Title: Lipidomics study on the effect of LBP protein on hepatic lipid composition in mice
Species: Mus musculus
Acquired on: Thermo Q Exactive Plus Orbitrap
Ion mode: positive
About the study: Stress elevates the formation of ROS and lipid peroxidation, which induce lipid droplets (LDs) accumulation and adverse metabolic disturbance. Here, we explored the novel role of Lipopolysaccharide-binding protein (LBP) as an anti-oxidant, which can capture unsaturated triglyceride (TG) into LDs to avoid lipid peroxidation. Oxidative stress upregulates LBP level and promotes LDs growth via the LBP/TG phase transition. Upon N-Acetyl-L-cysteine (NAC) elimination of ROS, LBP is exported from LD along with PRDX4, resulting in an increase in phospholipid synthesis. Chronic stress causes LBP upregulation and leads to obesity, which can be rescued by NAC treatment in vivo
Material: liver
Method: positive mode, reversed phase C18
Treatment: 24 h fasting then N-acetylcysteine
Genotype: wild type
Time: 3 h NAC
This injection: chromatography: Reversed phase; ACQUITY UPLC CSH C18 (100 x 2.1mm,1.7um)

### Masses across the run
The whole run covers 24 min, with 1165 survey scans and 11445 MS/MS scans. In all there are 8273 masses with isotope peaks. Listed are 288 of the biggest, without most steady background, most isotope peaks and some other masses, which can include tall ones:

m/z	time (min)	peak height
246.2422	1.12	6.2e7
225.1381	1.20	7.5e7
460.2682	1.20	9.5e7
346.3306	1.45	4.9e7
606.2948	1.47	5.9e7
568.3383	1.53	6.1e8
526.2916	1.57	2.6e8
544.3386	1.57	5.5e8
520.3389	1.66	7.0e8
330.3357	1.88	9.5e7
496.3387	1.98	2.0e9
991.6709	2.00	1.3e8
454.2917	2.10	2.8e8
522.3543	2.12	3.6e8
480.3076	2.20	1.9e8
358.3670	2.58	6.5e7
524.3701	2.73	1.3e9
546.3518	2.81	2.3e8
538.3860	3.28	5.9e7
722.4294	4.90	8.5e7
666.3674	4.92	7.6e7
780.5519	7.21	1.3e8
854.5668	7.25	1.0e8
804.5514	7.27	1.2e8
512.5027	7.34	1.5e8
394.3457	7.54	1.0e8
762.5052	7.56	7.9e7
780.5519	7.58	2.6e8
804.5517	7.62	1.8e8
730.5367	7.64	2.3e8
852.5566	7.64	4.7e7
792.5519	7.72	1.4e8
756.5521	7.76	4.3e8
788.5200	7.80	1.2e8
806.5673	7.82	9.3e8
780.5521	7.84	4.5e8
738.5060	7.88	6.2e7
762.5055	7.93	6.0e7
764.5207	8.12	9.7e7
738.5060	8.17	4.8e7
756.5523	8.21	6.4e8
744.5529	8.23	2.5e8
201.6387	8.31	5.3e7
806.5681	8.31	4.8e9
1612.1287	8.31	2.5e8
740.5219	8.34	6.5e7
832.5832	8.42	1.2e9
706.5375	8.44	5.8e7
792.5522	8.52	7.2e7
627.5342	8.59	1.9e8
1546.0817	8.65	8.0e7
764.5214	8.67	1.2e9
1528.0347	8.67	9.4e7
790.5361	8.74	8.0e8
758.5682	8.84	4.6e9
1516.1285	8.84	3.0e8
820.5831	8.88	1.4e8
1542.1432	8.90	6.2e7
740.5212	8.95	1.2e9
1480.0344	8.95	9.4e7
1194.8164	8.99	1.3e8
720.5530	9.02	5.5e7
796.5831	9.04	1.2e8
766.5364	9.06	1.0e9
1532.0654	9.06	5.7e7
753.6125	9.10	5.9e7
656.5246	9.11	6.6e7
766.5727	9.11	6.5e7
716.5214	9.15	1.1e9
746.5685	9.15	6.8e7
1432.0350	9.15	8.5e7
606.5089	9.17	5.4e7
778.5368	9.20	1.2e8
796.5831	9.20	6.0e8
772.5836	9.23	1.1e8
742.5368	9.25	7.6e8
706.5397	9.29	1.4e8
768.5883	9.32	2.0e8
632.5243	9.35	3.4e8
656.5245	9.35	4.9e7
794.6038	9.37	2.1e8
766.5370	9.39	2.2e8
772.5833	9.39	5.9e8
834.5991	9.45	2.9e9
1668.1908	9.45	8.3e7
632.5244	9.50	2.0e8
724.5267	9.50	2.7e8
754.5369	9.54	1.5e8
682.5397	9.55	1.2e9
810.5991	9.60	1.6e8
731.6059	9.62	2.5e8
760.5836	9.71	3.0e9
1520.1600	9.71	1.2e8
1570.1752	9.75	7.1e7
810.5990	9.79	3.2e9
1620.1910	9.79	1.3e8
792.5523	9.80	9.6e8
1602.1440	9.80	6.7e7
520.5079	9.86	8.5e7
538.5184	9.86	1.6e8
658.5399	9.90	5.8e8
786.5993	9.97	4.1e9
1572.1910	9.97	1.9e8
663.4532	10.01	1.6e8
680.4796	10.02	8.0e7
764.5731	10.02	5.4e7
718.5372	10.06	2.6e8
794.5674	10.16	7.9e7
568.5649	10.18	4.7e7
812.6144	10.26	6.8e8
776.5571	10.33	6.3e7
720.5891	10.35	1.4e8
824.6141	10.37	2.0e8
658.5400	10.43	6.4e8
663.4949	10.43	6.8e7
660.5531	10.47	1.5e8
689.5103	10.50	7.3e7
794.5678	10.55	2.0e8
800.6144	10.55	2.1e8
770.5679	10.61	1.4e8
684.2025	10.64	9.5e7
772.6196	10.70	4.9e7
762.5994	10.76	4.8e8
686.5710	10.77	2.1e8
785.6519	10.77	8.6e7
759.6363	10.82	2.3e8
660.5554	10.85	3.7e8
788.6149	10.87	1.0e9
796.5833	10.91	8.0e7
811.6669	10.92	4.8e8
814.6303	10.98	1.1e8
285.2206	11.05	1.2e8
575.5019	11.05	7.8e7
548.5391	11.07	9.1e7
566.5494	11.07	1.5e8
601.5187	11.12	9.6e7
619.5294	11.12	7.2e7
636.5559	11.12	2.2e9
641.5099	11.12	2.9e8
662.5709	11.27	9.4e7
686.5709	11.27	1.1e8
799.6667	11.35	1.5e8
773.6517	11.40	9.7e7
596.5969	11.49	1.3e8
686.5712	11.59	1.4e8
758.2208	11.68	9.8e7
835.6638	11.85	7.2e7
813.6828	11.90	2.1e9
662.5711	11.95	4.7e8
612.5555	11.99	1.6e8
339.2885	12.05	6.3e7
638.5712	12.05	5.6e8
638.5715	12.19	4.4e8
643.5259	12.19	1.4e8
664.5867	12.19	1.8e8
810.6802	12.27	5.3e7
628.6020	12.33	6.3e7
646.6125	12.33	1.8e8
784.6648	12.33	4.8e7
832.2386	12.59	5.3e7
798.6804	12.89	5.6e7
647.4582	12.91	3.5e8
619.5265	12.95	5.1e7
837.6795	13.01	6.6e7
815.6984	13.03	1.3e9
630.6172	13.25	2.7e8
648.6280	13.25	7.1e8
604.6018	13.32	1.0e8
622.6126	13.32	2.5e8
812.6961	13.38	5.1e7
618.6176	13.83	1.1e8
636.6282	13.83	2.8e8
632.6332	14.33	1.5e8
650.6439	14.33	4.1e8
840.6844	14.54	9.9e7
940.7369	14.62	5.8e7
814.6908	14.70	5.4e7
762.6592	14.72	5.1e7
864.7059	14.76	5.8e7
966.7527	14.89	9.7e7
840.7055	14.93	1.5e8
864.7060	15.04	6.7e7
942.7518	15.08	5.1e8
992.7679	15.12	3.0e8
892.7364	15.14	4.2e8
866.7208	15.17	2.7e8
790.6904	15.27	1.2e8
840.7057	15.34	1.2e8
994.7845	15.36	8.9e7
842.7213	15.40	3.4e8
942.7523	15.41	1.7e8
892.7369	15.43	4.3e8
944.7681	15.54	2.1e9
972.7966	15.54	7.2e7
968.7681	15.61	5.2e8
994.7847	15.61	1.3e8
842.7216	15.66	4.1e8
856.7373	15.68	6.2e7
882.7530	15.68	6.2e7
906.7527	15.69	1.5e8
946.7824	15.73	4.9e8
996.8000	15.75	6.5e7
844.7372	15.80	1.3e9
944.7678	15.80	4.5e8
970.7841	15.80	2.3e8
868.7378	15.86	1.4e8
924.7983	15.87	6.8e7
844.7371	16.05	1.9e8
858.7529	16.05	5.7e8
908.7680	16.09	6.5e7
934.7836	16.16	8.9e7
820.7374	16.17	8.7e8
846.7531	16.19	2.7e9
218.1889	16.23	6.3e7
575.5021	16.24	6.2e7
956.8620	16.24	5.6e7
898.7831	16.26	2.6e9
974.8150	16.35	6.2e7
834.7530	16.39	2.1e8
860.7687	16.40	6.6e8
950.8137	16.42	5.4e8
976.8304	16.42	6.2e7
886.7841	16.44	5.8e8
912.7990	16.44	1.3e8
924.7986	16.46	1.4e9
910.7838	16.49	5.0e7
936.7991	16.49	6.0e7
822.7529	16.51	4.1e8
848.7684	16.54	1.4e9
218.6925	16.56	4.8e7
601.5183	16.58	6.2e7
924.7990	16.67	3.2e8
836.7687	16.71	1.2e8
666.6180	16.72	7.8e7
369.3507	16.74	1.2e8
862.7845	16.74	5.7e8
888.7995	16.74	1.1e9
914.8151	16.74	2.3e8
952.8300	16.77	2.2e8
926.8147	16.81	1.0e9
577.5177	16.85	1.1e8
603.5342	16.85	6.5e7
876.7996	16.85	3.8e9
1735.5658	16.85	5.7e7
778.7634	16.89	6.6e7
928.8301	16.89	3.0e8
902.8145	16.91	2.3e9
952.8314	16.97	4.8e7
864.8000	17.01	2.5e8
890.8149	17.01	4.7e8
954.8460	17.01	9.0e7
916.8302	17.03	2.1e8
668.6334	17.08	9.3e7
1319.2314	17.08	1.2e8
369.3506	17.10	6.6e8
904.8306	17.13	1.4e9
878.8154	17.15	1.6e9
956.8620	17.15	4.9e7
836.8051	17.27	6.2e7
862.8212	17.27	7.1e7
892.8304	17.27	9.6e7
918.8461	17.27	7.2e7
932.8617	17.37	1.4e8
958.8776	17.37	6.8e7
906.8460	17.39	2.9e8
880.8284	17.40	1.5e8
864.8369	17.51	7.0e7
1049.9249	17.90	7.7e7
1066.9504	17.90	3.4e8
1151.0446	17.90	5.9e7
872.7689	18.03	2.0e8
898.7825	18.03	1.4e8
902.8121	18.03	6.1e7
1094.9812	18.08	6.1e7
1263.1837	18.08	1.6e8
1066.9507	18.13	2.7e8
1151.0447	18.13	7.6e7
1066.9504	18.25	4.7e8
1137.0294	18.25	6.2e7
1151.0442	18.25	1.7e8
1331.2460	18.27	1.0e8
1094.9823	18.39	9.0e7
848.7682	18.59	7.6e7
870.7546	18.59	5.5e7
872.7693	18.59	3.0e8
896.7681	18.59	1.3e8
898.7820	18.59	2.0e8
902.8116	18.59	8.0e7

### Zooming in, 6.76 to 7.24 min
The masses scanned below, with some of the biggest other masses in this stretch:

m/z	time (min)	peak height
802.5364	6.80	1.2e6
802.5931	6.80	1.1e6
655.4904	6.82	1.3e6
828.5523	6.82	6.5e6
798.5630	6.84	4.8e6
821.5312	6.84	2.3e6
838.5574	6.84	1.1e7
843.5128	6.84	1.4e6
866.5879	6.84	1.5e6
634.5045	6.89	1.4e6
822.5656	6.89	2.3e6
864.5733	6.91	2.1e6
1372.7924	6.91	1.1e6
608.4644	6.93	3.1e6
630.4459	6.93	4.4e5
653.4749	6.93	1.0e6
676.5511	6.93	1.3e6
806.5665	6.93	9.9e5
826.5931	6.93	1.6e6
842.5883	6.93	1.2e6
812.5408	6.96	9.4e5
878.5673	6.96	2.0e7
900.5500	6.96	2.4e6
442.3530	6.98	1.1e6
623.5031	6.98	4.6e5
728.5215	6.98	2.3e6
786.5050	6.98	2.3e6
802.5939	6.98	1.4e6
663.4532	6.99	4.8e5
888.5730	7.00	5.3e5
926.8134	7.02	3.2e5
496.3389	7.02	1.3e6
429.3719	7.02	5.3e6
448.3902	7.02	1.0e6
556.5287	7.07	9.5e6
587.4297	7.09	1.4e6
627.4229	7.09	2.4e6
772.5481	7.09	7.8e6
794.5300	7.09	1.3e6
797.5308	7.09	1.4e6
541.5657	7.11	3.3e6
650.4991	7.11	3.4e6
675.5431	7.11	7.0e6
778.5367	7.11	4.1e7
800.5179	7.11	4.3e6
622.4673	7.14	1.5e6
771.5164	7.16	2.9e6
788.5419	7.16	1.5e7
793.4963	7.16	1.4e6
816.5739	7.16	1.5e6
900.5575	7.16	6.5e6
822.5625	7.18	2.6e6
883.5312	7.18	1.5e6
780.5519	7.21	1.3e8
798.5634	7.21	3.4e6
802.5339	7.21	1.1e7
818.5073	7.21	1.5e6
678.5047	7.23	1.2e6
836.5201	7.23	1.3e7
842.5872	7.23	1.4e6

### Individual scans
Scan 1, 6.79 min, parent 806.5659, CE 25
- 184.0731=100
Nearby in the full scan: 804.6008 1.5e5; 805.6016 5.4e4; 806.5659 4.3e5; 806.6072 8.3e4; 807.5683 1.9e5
Lipid: PC 38:6 (C46H80NO8P, [M+H]+).
Fragment ions: m/z 184.0731 C5H15NO4P+

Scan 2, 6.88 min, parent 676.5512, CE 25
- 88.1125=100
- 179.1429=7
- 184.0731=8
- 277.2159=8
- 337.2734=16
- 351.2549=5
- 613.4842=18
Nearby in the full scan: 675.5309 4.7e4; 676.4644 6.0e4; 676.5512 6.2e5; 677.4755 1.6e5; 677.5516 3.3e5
Ranked ion formulas (unconfirmed): C41H74NO6+, score 0.69. If C41H74NO6+: assigned product ions: 613.4842 C39H65O5+, 351.2549 C21H35O4+, 337.2734 C21H37O3+, 277.2159 C18H29O2+, 179.1429 C12H19O+.

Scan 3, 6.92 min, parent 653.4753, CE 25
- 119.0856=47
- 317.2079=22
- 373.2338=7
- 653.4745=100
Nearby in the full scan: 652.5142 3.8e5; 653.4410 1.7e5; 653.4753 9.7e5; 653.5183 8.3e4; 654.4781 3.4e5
Ion formula probably C39H66NaO6+. Another ion of the same compound would help confirm this.
Fragment ions: m/z 119.0856 C9H11+; m/z 653.4745 precursor

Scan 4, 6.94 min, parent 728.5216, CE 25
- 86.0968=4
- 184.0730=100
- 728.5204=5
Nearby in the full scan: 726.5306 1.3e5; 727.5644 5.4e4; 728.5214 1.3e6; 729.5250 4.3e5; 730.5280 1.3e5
[M+H]+ of PC 32:3, C40H74NO8P.
Fragment ions: m/z 86.0968 C5H12N+; m/z 184.0730 C5H15NO4P+; m/z 728.5204 precursor

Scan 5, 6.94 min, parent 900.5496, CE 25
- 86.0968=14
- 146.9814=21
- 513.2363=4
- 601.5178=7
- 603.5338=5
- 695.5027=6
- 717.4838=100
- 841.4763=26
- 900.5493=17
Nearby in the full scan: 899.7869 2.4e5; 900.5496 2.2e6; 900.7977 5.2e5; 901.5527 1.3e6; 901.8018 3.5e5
Probably PC 44:12, C52H80NO8P, as [M+Na]+.
Fragment ions: m/z 86.0968 C5H12N+; m/z 146.9814 C2H5NaO4P+; m/z 841.4763 C49H71NaO8P+ (C3H9N lost); m/z 900.5493 precursor

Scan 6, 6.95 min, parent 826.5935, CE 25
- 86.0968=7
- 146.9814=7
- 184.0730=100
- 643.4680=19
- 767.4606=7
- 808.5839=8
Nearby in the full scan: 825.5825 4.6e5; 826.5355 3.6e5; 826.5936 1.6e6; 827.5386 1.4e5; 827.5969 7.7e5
Probably PC 38:4;O, C46H84NO9P, as [M+H]+.
Fragment ions: m/z 86.0968 C5H12N+; m/z 184.0730 C5H15NO4P+; m/z 808.5839 C46H83NO8P+ (H2O lost)

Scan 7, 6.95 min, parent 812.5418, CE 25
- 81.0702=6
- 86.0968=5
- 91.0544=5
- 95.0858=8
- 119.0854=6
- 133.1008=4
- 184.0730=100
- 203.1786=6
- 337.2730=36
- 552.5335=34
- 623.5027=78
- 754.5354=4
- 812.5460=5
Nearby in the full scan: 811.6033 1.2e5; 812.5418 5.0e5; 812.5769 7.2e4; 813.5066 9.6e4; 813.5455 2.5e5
Ion formula C44H79NO10P+; adduct and structure open. Likely class: Glycerophospholipids.
Fragment ions: m/z 81.0702 C6H9+; m/z 91.0544 C7H7+; m/z 95.0858 C7H11+; m/z 119.0854 C9H11+; m/z 133.1008 C10H13+; m/z 184.0730 C5H15NO4P+; m/z 337.2730 C21H37O3+; m/z 812.5460 precursor

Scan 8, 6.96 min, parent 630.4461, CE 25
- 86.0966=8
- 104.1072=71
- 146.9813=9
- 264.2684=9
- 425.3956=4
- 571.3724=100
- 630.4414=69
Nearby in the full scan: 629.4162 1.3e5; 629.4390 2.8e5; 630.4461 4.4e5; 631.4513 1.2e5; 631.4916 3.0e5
Fragments with one fitting formula: 104.1072 C5H14NO+, 86.0966 C5H12N+.

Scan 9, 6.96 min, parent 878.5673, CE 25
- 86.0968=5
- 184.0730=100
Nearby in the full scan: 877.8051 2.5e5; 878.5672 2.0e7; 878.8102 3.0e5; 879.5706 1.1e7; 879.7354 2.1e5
Appears at about the same time as scan 5, and together they fit one molecule, C52H80NO8P, as [M+Na]+ there and [M+H]+ here. Probably PC 44:12, C52H80NO8P, as [M+H]+.
Fragment ions: m/z 86.0968 C5H12N+; m/z 184.0730 C5H15NO4P+

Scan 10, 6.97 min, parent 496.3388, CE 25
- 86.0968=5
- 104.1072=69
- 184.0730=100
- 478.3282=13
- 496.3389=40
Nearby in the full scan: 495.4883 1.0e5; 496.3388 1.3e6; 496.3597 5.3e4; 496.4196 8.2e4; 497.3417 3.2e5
[M+H]+ of LPC 16:0, C24H50NO7P (rule-based lipid annotation).
Fragment ions: m/z 86.0968 C5H12N+; m/z 104.1072 C5H14NO+; m/z 184.0730 C5H15NO4P+; m/z 478.3282 C24H49NO6P+ (H2O lost); m/z 496.3389 precursor

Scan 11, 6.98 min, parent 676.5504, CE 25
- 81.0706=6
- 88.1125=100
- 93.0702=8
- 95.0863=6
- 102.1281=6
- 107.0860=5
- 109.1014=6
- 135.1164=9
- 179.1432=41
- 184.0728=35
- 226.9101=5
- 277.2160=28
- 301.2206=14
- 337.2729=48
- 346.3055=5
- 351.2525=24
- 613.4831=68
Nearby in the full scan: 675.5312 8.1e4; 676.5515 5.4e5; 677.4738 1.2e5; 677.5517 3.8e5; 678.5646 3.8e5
Precursor ion composition C41H74NO6+; no structure assigned.
Fragment ions: m/z 81.0706 C6H9+; m/z 93.0702 C7H9+; m/z 95.0863 C7H11+; m/z 107.0860 C8H11+; m/z 109.1014 C8H13+; m/z 135.1164 C10H15+; m/z 179.1432 C12H19O+; m/z 277.2160 C18H29O2+; m/z 337.2729 C21H37O3+; m/z 351.2525 C21H35O4+; m/z 613.4831 C39H65O5+

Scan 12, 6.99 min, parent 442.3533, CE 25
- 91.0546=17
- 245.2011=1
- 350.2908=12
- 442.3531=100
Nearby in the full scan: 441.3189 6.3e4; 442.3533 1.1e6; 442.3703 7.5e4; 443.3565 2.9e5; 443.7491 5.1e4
Fragments with one fitting formula: 91.0546 C7H7+. Ranked ion formulas (unconfirmed): C25H48NO5+, score 0.09.

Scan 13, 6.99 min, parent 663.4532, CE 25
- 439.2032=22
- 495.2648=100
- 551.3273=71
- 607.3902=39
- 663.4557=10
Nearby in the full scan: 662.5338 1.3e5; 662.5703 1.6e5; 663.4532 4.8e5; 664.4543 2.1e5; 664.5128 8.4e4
Level 2: Tris(2,4-di-tert-butylphenyl)phosphate | C42H63O4P | [M+H]+ | CC(C)(C)c1ccc(OP(=O)(Oc2ccc(C(C)(C)C)cc2C(C)(C)C)Oc2ccc(C(C)(C)C)cc2C(C)(C)C)c(C(C)(C)C)c1. Class: Organic phosphoric acids and derivatives.
Fragment ions: m/z 439.2032 C26H32O4P+; m/z 495.2648 C30H40O4P+; m/z 551.3273 C34H48O4P+; m/z 607.3902 C38H56O4P+ (C4H8 lost); m/z 663.4557 precursor

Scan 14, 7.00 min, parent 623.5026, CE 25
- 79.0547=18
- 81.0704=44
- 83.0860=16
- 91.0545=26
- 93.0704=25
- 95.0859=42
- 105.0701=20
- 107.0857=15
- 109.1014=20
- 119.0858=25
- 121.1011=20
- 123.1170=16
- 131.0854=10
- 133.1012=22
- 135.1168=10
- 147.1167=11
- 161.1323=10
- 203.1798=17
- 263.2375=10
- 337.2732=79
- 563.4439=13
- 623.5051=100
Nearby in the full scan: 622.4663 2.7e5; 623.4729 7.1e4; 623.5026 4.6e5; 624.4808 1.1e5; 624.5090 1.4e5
Comes out with scan 7, whose fragments include this mass, so it may be a piece formed before the scan. From this scan alone: Ion formula C41H67O4+; adduct and structure open. Likely class: Glycerolipids.
Fragment ions: m/z 79.0547 C6H7+; m/z 81.0704 C6H9+; m/z 83.0860 C6H11+; m/z 91.0545 C7H7+; m/z 93.0704 C7H9+; m/z 95.0859 C7H11+; m/z 105.0701 C8H9+; m/z 107.0857 C8H11+; m/z 109.1014 C8H13+; m/z 119.0858 C9H11+; m/z 121.1011 C9H13+; m/z 123.1170 C9H15+; m/z 131.0854 C10H11+; m/z 133.1012 C10H13+; m/z 135.1168 C10H15+; m/z 147.1167 C11H15+; m/z 161.1323 C12H17+; m/z 203.1798 C15H23+; m/z 263.2375 C18H31O+; m/z 337.2732 C21H37O3+; m/z 623.5051 precursor

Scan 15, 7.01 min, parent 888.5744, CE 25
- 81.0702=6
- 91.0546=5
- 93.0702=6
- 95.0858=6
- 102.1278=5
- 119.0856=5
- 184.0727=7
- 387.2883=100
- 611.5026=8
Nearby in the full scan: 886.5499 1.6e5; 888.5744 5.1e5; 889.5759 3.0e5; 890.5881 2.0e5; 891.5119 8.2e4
Ion formula probably C50H83NO10P+.

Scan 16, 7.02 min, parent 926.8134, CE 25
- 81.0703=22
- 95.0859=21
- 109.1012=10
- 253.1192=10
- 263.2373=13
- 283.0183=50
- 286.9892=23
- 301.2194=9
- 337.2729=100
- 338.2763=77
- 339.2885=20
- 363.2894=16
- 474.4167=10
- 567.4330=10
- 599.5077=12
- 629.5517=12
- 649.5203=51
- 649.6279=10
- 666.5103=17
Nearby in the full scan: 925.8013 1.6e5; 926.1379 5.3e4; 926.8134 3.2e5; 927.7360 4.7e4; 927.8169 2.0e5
Ion formula probably C59H108NO6+.

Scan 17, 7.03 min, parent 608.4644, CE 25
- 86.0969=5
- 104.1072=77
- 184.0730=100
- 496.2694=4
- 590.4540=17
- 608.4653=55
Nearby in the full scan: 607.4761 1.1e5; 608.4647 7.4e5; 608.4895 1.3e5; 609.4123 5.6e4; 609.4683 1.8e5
Level 3: LPC 24:0 | C32H66NO7P | [M+H]+. The spectrum gives chain length, not branching or attachment site.
Fragment ions: m/z 86.0969 C5H12N+; m/z 104.1072 C5H14NO+; m/z 184.0730 C5H15NO4P+; m/z 590.4540 C32H65NO6P+ (H2O lost); m/z 608.4653 precursor

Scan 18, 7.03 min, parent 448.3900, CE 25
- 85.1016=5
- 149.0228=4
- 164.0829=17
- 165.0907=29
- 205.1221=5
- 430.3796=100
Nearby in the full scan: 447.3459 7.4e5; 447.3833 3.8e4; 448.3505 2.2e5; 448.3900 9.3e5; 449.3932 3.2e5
Ranked ion formulas (unconfirmed): C27H50N3O2+, score 0.78. The first would be C27H49N3O2 as [M+H]+. If C27H50N3O2+: fragments: 430.3796 C27H48N3O+, 205.1221 C13H17O2+, 165.0907 C10H13O2+, 164.0829 C8H10N3O+, 85.1016 C6H13+.

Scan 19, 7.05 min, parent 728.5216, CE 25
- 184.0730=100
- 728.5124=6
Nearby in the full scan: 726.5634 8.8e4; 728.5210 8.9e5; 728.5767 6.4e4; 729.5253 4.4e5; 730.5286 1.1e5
[M+H]+ of PC 32:3, C40H74NO8P.
Fragment ions: m/z 184.0730 C5H15NO4P+

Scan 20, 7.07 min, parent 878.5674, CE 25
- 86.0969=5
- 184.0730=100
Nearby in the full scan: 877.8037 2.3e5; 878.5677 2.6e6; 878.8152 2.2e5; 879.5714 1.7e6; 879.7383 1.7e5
Elutes with scan 5, and together they fit one molecule, C52H80NO8P, as [M+Na]+ there and [M+H]+ here. Lipid: PC 44:12 (C52H80NO8P, [M+H]+).
Fragment ions: m/z 86.0969 C5H12N+; m/z 184.0730 C5H15NO4P+

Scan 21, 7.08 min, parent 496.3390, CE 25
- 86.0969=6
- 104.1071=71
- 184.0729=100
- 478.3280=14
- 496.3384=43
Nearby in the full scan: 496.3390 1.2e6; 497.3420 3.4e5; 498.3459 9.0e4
Level 3: LPC 16:0 | C24H50NO7P | [M+H]+.
Fragment ions: m/z 86.0969 C5H12N+; m/z 104.1071 C5H14NO+; m/z 184.0729 C5H15NO4P+; m/z 478.3280 C24H49NO6P+ (H2O lost); m/z 496.3384 precursor

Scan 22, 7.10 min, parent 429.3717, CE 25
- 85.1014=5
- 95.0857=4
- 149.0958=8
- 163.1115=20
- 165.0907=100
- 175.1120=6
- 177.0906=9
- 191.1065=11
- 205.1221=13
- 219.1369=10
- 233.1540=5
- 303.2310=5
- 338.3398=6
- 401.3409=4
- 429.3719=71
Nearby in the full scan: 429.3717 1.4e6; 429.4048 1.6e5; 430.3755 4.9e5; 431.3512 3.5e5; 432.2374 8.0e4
Ion formula C29H49O2+; adduct and structure open. Likely class: Prenol lipids.
Fragment ions: m/z 85.1014 C6H13+; m/z 95.0857 C7H11+; m/z 149.0958 C10H13O+; m/z 163.1115 C11H15O+; m/z 165.0907 C10H13O2+; m/z 175.1120 C12H15O+; m/z 177.0906 C11H13O2+; m/z 191.1065 C12H15O2+; m/z 205.1221 C13H17O2+; m/z 233.1540 C15H21O2+; m/z 401.3409 C27H45O2+ (C2H4 lost); m/z 429.3719 precursor

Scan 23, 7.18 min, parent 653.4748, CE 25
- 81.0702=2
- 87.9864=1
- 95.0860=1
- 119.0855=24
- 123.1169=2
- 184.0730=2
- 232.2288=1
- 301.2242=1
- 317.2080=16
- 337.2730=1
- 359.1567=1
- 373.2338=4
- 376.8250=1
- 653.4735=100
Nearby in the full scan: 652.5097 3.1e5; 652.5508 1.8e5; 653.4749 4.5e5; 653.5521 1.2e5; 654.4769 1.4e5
Likely formula C39H66O6 ([M+Na]+, ion C39H66NaO6+).
Fragment ions: m/z 81.0702 C6H9+; m/z 95.0860 C7H11+; m/z 119.0855 C9H11+; m/z 123.1169 C9H15+; m/z 317.2080 C18H30NaO3+; m/z 653.4735 precursor

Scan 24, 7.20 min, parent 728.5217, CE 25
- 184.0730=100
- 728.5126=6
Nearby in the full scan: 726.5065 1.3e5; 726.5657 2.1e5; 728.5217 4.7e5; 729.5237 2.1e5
[M+H]+ of PC 32:3, C40H74NO8P.
Fragment ions: m/z 184.0730 C5H15NO4P+

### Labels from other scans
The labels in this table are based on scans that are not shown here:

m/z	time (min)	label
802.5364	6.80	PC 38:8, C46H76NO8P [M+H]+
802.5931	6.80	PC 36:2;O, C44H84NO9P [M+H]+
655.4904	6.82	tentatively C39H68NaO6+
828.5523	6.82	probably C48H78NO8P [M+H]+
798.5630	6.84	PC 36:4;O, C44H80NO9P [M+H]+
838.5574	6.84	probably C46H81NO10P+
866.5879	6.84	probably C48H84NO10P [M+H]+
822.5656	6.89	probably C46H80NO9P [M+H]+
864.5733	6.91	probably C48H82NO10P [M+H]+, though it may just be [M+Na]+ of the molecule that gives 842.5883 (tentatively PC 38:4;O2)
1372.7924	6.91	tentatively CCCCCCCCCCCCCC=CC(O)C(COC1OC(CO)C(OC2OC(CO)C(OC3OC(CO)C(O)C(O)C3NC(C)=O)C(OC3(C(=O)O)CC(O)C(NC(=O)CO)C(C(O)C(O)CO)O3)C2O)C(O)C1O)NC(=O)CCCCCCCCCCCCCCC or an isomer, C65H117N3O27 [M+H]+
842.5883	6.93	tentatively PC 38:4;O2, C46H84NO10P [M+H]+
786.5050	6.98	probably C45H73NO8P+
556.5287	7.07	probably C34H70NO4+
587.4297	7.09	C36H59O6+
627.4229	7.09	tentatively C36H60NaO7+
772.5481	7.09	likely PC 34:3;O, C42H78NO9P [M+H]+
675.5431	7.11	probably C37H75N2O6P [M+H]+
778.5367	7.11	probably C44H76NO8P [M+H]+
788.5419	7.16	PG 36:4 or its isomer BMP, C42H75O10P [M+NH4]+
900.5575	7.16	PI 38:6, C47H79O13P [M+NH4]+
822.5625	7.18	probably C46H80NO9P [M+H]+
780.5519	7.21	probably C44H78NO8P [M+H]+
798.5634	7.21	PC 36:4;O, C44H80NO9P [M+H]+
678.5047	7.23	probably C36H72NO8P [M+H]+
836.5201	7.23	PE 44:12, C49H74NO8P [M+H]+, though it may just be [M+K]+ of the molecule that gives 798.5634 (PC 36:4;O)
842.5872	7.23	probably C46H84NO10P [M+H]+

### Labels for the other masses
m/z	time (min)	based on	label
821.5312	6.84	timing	probably [M+H]+ of the molecule that gives 838.5574 (C46H77O10P)
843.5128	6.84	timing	probably [M+Na]+ of the molecule that gives 838.5574 (C46H77O10P)
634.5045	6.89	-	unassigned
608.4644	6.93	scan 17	LPC 24:0, C32H66NO7P [M+H]+
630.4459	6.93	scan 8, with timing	probably [M+Na]+ of the molecule that gives 608.4644 (LPC 24:0)
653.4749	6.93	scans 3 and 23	probably C39H66O6 [M+Na]+
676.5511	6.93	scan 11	C41H74NO6+
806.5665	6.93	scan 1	PC 38:6, C46H80NO8P [M+H]+
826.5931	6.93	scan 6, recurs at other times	likely PC 38:4;O, C46H84NO9P [M+H]+ (perhaps background, or a peak's tail)
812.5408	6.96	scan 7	C44H79NO10P+
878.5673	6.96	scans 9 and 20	likely PC 44:12, C52H80NO8P [M+H]+
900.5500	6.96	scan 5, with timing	probably [M+Na]+ of the molecule that gives 878.5673 (likely PC 44:12)
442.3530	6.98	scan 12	unassigned
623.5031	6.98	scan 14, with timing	C41H67O4+, probably an in-source fragment of the molecule that gives 812.5408 (C44H79NO10P+)
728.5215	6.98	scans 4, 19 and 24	PC 32:3, C40H74NO8P [M+H]+
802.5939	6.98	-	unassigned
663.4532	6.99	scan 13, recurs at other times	putatively Tris(2,4-di-tert-butylphenyl)phosphate, C42H63O4P [M+H]+, usually a lab contaminant (perhaps background, or a peak's tail)
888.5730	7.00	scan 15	tentatively C50H83NO10P+
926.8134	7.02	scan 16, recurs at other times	tentatively C59H108NO6+ (perhaps background, or a peak's tail)
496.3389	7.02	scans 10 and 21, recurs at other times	LPC 16:0, C24H50NO7P [M+H]+ (perhaps background, or a peak's tail)
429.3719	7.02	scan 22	C29H49O2+
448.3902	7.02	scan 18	unassigned
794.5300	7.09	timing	probably [M+Na]+ of the molecule that gives 772.5481 (likely PC 34:3;O)
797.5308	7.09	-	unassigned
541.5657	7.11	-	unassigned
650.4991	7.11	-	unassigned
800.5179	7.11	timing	probably [M+Na]+ of the molecule that gives 778.5367 (C44H76NO8P)
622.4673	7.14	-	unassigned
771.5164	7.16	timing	probably [M+H]+ of the molecule that gives 788.5419 (PG 36:4 or its isomer BMP)
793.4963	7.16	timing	probably [M+Na]+ of the molecule that gives 788.5419 (PG 36:4 or its isomer BMP)
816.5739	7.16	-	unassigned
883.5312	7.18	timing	probably [M+H]+ of the molecule that gives 900.5575 (PI 38:6)
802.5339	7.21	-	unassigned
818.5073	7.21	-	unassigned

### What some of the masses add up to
- At 6.84 min, 3 masses probably come from one molecule, C46H77O10P: 838.5574 [M+NH4]+, 821.5312 [M+H]+ and 843.5128 [M+Na]+.
- At 6.93 min, 2 masses probably come from one molecule, LPC 24:0 (C32H66NO7P): 608.4644 [M+H]+ and 630.4459 [M+Na]+.
- At 6.96 min, 2 masses probably come from one molecule, likely PC 44:12 (C52H80NO8P): 878.5673 [M+H]+ and 900.5500 [M+Na]+.
- At 7.09 min, 2 masses probably come from one molecule, likely PC 34:3;O (C42H78NO9P): 772.5481 [M+H]+ and 794.5300 [M+Na]+.
- At 7.11 min, 2 masses probably come from one molecule, C44H76NO8P: 778.5367 [M+H]+ and 800.5179 [M+Na]+.
- At 7.16 min, 3 masses probably come from one molecule, PG 36:4 or its isomer BMP (C42H75O10P): 788.5419 [M+NH4]+, 771.5164 [M+H]+ and 793.4963 [M+Na]+.
- At 7.16 min, 2 masses probably come from one molecule, PI 38:6 (C47H79O13P): 900.5575 [M+NH4]+ and 883.5312 [M+H]+.